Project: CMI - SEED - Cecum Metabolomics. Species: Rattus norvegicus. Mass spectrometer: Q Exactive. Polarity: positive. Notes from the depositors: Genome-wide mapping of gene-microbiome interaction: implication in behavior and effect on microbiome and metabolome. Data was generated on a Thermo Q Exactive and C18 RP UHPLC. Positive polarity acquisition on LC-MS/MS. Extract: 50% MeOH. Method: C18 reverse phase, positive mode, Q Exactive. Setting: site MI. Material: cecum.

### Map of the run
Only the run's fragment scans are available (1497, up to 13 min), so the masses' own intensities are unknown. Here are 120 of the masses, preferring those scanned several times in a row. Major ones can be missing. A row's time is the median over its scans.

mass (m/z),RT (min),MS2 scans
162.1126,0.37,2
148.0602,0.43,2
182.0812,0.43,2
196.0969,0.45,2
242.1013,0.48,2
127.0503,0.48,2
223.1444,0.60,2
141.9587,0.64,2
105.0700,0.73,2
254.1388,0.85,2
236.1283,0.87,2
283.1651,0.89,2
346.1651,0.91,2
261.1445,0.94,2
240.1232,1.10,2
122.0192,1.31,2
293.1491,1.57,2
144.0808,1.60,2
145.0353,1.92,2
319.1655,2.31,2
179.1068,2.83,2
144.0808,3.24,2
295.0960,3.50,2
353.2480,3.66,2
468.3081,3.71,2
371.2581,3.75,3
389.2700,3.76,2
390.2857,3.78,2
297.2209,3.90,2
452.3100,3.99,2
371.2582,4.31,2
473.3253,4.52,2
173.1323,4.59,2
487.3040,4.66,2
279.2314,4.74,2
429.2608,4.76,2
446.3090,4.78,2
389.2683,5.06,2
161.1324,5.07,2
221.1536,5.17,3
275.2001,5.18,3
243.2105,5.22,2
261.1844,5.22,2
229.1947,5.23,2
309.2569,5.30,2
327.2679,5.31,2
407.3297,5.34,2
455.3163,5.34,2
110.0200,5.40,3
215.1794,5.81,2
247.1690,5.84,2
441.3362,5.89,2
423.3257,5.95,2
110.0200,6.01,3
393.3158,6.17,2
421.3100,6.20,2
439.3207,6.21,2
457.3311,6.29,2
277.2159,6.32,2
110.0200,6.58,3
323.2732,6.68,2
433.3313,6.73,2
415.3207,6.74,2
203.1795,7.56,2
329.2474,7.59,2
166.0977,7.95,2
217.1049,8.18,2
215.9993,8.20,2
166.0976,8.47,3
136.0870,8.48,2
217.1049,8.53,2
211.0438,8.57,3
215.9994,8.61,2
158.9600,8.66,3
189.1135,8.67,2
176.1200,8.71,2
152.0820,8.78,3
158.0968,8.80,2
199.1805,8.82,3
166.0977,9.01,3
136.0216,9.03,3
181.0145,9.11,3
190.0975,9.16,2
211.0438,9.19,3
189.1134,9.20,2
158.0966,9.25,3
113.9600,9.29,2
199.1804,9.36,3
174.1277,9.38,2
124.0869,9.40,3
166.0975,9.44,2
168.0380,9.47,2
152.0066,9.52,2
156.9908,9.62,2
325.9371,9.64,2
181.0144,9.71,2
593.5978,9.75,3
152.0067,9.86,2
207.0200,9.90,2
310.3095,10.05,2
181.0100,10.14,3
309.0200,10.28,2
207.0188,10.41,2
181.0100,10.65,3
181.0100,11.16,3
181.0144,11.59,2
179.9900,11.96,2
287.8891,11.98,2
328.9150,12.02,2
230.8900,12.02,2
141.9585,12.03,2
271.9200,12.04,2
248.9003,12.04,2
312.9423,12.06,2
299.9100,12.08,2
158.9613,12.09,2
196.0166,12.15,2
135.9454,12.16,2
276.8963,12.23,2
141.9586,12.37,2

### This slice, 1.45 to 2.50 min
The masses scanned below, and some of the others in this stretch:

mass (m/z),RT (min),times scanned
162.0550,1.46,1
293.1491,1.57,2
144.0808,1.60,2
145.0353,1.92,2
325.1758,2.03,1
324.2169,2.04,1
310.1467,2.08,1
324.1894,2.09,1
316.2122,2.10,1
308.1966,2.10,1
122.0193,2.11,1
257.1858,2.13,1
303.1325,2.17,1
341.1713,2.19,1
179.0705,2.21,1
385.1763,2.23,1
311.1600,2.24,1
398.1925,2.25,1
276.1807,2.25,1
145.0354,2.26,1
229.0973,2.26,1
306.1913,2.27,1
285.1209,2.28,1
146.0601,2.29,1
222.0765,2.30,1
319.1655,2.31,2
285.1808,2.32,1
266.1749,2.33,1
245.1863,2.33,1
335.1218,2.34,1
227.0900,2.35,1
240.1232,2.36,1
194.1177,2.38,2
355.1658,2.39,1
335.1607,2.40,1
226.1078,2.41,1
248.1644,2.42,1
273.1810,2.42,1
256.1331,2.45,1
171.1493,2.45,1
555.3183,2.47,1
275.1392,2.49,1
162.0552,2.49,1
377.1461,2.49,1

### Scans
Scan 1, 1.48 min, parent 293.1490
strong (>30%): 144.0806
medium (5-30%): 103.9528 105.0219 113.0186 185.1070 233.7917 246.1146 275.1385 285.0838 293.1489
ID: Likely formula C15H20N2O4 ([M+H]+, ion C15H21N2O4+). Estimated probability 0.79.
Possible structures for C15H20N2O4 [M+H]+ (probability):
  2-[2-(1H-indol-3-yl)ethylamino]oxane-3,4,5-triol, OC1COC(NCCc2c[nH]c3ccccc23)C(O)C1O: 8%
  OCC(O)C(O)C(O)C1NCCc2c1[nH]c1ccccc21 (in silico): 8%
  other: 84%
Fragment ions:
  144.0806: C10H10N+
  185.1070: C12H13N2+
  275.1385: C15H19N2O3+ (H2O lost)
  293.1489: C15H21N2O4+ (precursor)

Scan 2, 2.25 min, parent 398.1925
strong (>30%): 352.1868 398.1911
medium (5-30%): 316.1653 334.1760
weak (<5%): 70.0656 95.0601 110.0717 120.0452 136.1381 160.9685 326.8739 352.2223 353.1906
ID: Mass differences fit CH2O2 to 352.1868, CH2O2 + H2O to 334.1760. Candidate ion formulas, none certain: C18H28N3O7+, score 0.79. Top candidate: [M+H]+ of C18H27N3O7. Assuming C18H28N3O7+: peaks explained: 352.1868 C17H26N3O5+, 334.1760 C17H24N3O4+, 316.1653 C17H22N3O3+, 120.0452 C7H6NO+, 110.0717 C5H8N3+, 95.0601 C5H7N2+, 70.0656 C4H8N+.

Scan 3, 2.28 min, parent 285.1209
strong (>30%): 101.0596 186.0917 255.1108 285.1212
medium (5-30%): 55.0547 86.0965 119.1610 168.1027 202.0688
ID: Likely formula C14H18N2O3 ([M+Na]+, ion C14H18N2NaO3+). A better scan would help confirm this. Estimated probability 0.75.
Fragment ions:
  55.0547: C4H7+
  86.0965: C5H12N+
  101.0596: C5H9O2+
  168.1027: C9H14NO2+
  186.0917: C12H12NO+ (C2H6NNaO2 lost)
  255.1108: C13H16N2NaO2+ (CH2O lost)
  285.1212: C14H18N2NaO3+ (precursor)

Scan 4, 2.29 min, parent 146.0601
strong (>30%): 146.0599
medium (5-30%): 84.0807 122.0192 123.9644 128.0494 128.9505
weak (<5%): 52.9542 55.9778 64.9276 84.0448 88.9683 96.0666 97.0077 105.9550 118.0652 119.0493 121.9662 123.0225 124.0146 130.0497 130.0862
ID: The ion is C9H8NO+.

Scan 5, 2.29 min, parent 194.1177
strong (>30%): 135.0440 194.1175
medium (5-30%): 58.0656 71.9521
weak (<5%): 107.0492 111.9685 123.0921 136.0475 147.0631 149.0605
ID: [M]+ of C11H16NO2; best candidate, uncertain: (4-carboxyphenyl)methyl-trimethylazanium, C[N+](C)(C)Cc1ccc(C(=O)O)cc1. Estimated probability 0.57.
Possible structures for C11H16NO2 [M]+ (probability):
  (4-carboxyphenyl)methyl-trimethylazanium, C[N+](C)(C)Cc1ccc(C(=O)O)cc1: 57%
  (3-carboxyphenyl)methyl-trimethylazanium, C[N+](C)(C)Cc1cccc(C(=O)O)c1: 6%
  other: 37%
Fragment ions:
  58.0656: C3H8N+
  135.0440: C8H7O2+ (C3H9N lost)
  194.1175: C11H16NO2+ (precursor)

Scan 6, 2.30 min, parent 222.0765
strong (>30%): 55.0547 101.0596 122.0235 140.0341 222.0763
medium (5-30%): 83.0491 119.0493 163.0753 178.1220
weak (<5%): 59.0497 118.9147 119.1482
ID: Candidate ion formulas, none certain: C11H12NO4+, score 0.87. Top candidate: [M+H]+ of C11H11NO4. Assuming C11H12NO4+: peaks explained: 163.0753 C10H11O2+, 140.0341 C6H6NO3+, 122.0235 C6H4NO2+, 119.0493 C8H7O+, 101.0596 C5H9O2+, 83.0491 C5H7O+, 59.0497 C3H7O+, 55.0547 C4H7+.

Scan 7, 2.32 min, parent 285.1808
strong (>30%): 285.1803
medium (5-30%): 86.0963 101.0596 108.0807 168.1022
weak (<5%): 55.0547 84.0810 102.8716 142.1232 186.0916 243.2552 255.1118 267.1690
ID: Likely formula C14H24N2O4 ([M+H]+, ion C14H25N2O4+). A better scan would help confirm this. Estimated probability 0.78.
Fragment ions:
  55.0547: C4H7+
  84.0810: C5H10N+
  86.0963: C5H12N+
  101.0596: C5H9O2+
  108.0807: C7H10N+
  142.1232: C8H16NO+
  168.1022: C9H14NO2+
  186.0916: C12H12NO+
  285.1803: C14H25N2O4+ (precursor)

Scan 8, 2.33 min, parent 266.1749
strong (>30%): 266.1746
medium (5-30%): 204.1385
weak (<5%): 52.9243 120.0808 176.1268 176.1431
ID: Likely formula C15H23NO3 ([M+H]+, ion C15H24NO3+). Estimated probability 0.87.
Possible structures for C15H23NO3 [M+H]+ (probability):
  COCOCC1CCCC23CCCC2C=CC(=O)N13: 8%
  CCCCC12CCC3CC4(OCCO4)C1CC(=O)N32: 4%
  other: 88%
Fragment ions:
  120.0808: C8H10N+
  176.1431: C12H18N+ (C3H6O3 lost)
  204.1385: C13H18NO+ (C2H6O2 lost)
  266.1746: C15H24NO3+ (precursor)

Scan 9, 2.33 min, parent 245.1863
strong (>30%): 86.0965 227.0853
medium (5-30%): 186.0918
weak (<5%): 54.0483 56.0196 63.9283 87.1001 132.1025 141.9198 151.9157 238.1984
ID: Likely formula C12H24N2O3 ([M+H]+, ion C12H25N2O3+). Estimated probability 0.71. Class: Carboxylic acids and derivatives. A better scan would help confirm this.
Possible structures for C12H24N2O3 [M+H]+ (probability):
  Leucylleucine, CC(C)CC(N)C(=O)NC(CC(C)C)C(=O)O: 28%
  H-Leu-Ile-OH, CCC(C)C(NC(=O)C(N)CC(C)C)C(=O)O: 3%
  other: 69%
Fragment ions:
  86.0965: C5H12N+

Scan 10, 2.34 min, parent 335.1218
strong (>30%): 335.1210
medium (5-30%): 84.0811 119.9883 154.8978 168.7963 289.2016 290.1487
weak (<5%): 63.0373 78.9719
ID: Tentative composition C14H20N2NaO6+. Another ion of the same compound would help confirm this.

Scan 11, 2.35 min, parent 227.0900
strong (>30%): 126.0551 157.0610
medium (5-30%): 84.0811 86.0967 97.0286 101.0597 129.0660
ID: Fragments with one fitting formula: 157.0610 C6H9N2O3+, 101.0597 C5H9O2+, 97.0286 C5H5O2+, 84.0811 C5H10N+.

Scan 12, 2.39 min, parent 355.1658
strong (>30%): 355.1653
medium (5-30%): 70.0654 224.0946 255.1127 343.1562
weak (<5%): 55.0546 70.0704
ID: Fragments with one fitting formula: 70.0654 C4H8N+, 55.0546 C4H7+. Candidate ion formulas, none certain: C20H23N2O4+, score 0.33.

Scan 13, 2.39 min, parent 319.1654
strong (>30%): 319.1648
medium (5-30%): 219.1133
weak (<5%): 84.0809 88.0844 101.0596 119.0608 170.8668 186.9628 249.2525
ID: Tentative composition C17H23N2O4+. A better scan would help confirm this. Estimated probability 0.70.
Fragment ions:
  84.0809: C5H10N+
  101.0596: C5H9O2+
  119.0608: C7H7N2+
  219.1133: C12H15N2O2+
  319.1648: C17H23N2O4+ (precursor)

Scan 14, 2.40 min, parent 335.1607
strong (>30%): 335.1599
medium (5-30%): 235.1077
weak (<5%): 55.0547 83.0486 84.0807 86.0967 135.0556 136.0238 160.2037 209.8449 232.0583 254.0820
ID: Likely formula C17H22N2O5 ([M+H]+, ion C17H23N2O5+). A better scan would help confirm this. Estimated probability 0.75.
Fragment ions:
  55.0547: C4H7+
  83.0486: C5H7O+
  84.0807: C5H10N+
  86.0967: C5H12N+
  135.0556: C7H7N2O+
  136.0238: C3H6NO5+
  235.1077: C12H15N2O3+
  254.0820: C15H12NO3+
  335.1599: C17H23N2O5+ (precursor)

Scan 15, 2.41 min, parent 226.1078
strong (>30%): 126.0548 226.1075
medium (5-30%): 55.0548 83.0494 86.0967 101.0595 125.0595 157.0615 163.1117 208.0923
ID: Tentative composition C11H16NO4+. Estimated probability 0.63.
Possible structures for C11H15NO4 [M+H]+ (probability):
  5-(3-hydroxy-2-methyl-4-oxo-1-pyridinyl)pentanoic acid, Cc1c(O)c(=O)ccn1CCCCC(=O)O: 35%
  other: 65%
Fragment ions:
  55.0548: C4H7+
  83.0494: C5H7O+
  86.0967: C5H12N+
  101.0595: C5H9O2+
  125.0595: C7H9O2+
  126.0548: C6H8NO2+
  226.1075: C11H16NO4+ (precursor)

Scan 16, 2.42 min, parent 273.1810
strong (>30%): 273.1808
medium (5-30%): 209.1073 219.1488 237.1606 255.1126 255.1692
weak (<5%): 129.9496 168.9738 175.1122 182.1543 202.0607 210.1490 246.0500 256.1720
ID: Tentative composition C13H25N2O4+.

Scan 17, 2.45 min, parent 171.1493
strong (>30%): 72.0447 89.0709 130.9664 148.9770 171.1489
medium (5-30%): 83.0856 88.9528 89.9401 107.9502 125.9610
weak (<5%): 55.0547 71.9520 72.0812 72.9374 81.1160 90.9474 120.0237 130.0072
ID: Tentative composition C9H19N2O+. Some main peaks are unassigned, so the spectrum may be mixed.

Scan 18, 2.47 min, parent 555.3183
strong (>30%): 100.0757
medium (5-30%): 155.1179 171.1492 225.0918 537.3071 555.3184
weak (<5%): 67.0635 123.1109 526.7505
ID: Mass differences fit H2O to 537.3071. Fragments with one fitting formula: 171.1492 C9H19N2O+, 155.1179 C8H15N2O+, 100.0757 C5H10NO+. Candidate ion formulas, none certain: C30H43N4O6+, score 0.23.

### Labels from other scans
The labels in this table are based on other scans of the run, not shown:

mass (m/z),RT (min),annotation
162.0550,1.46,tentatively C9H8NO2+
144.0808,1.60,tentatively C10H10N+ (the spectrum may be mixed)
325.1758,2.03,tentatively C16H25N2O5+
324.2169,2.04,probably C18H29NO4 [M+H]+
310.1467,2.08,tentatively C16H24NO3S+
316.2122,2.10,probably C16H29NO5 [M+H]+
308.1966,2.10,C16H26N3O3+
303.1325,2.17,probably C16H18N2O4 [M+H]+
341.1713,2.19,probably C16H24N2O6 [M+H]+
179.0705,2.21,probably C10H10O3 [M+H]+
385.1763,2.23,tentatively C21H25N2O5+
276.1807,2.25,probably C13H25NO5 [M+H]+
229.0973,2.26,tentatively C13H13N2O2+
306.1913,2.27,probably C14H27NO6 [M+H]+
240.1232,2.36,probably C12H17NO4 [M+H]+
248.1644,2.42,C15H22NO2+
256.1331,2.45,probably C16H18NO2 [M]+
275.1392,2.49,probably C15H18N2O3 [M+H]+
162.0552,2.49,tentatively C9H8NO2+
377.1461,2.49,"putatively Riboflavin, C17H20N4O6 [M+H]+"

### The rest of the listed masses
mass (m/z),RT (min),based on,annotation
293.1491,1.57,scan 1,probably C15H20N2O4 [M+H]+
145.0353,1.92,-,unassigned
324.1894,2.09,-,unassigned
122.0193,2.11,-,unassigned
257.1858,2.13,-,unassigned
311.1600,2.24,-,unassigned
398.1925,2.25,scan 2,unassigned
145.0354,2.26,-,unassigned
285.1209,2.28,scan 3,probably C14H18N2O3 [M+Na]+
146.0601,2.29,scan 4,probably C9H8NO+
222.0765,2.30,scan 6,unassigned
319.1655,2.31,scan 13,tentatively C17H23N2O4+
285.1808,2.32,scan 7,probably C14H24N2O4 [M+H]+
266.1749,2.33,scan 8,probably C15H23NO3 [M+H]+
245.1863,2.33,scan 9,probably C12H24N2O3 [M+H]+
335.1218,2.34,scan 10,tentatively C14H20N2NaO6+
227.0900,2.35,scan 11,unassigned
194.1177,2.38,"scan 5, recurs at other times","tentatively (4-carboxyphenyl)methyl-trimethylazanium, C11H16NO2 [M]+, usually a lab contaminant (perhaps background, or a peak's tail)"
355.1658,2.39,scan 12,unassigned
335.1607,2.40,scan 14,probably C17H22N2O5 [M+H]+
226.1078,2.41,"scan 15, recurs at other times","tentatively C11H16NO4+ (perhaps background, or a peak's tail)"
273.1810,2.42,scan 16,tentatively C13H25N2O4+
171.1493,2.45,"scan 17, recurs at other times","tentatively C9H19N2O+ (the spectrum may be mixed) (perhaps background, or a peak's tail)"
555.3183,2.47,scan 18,unassigned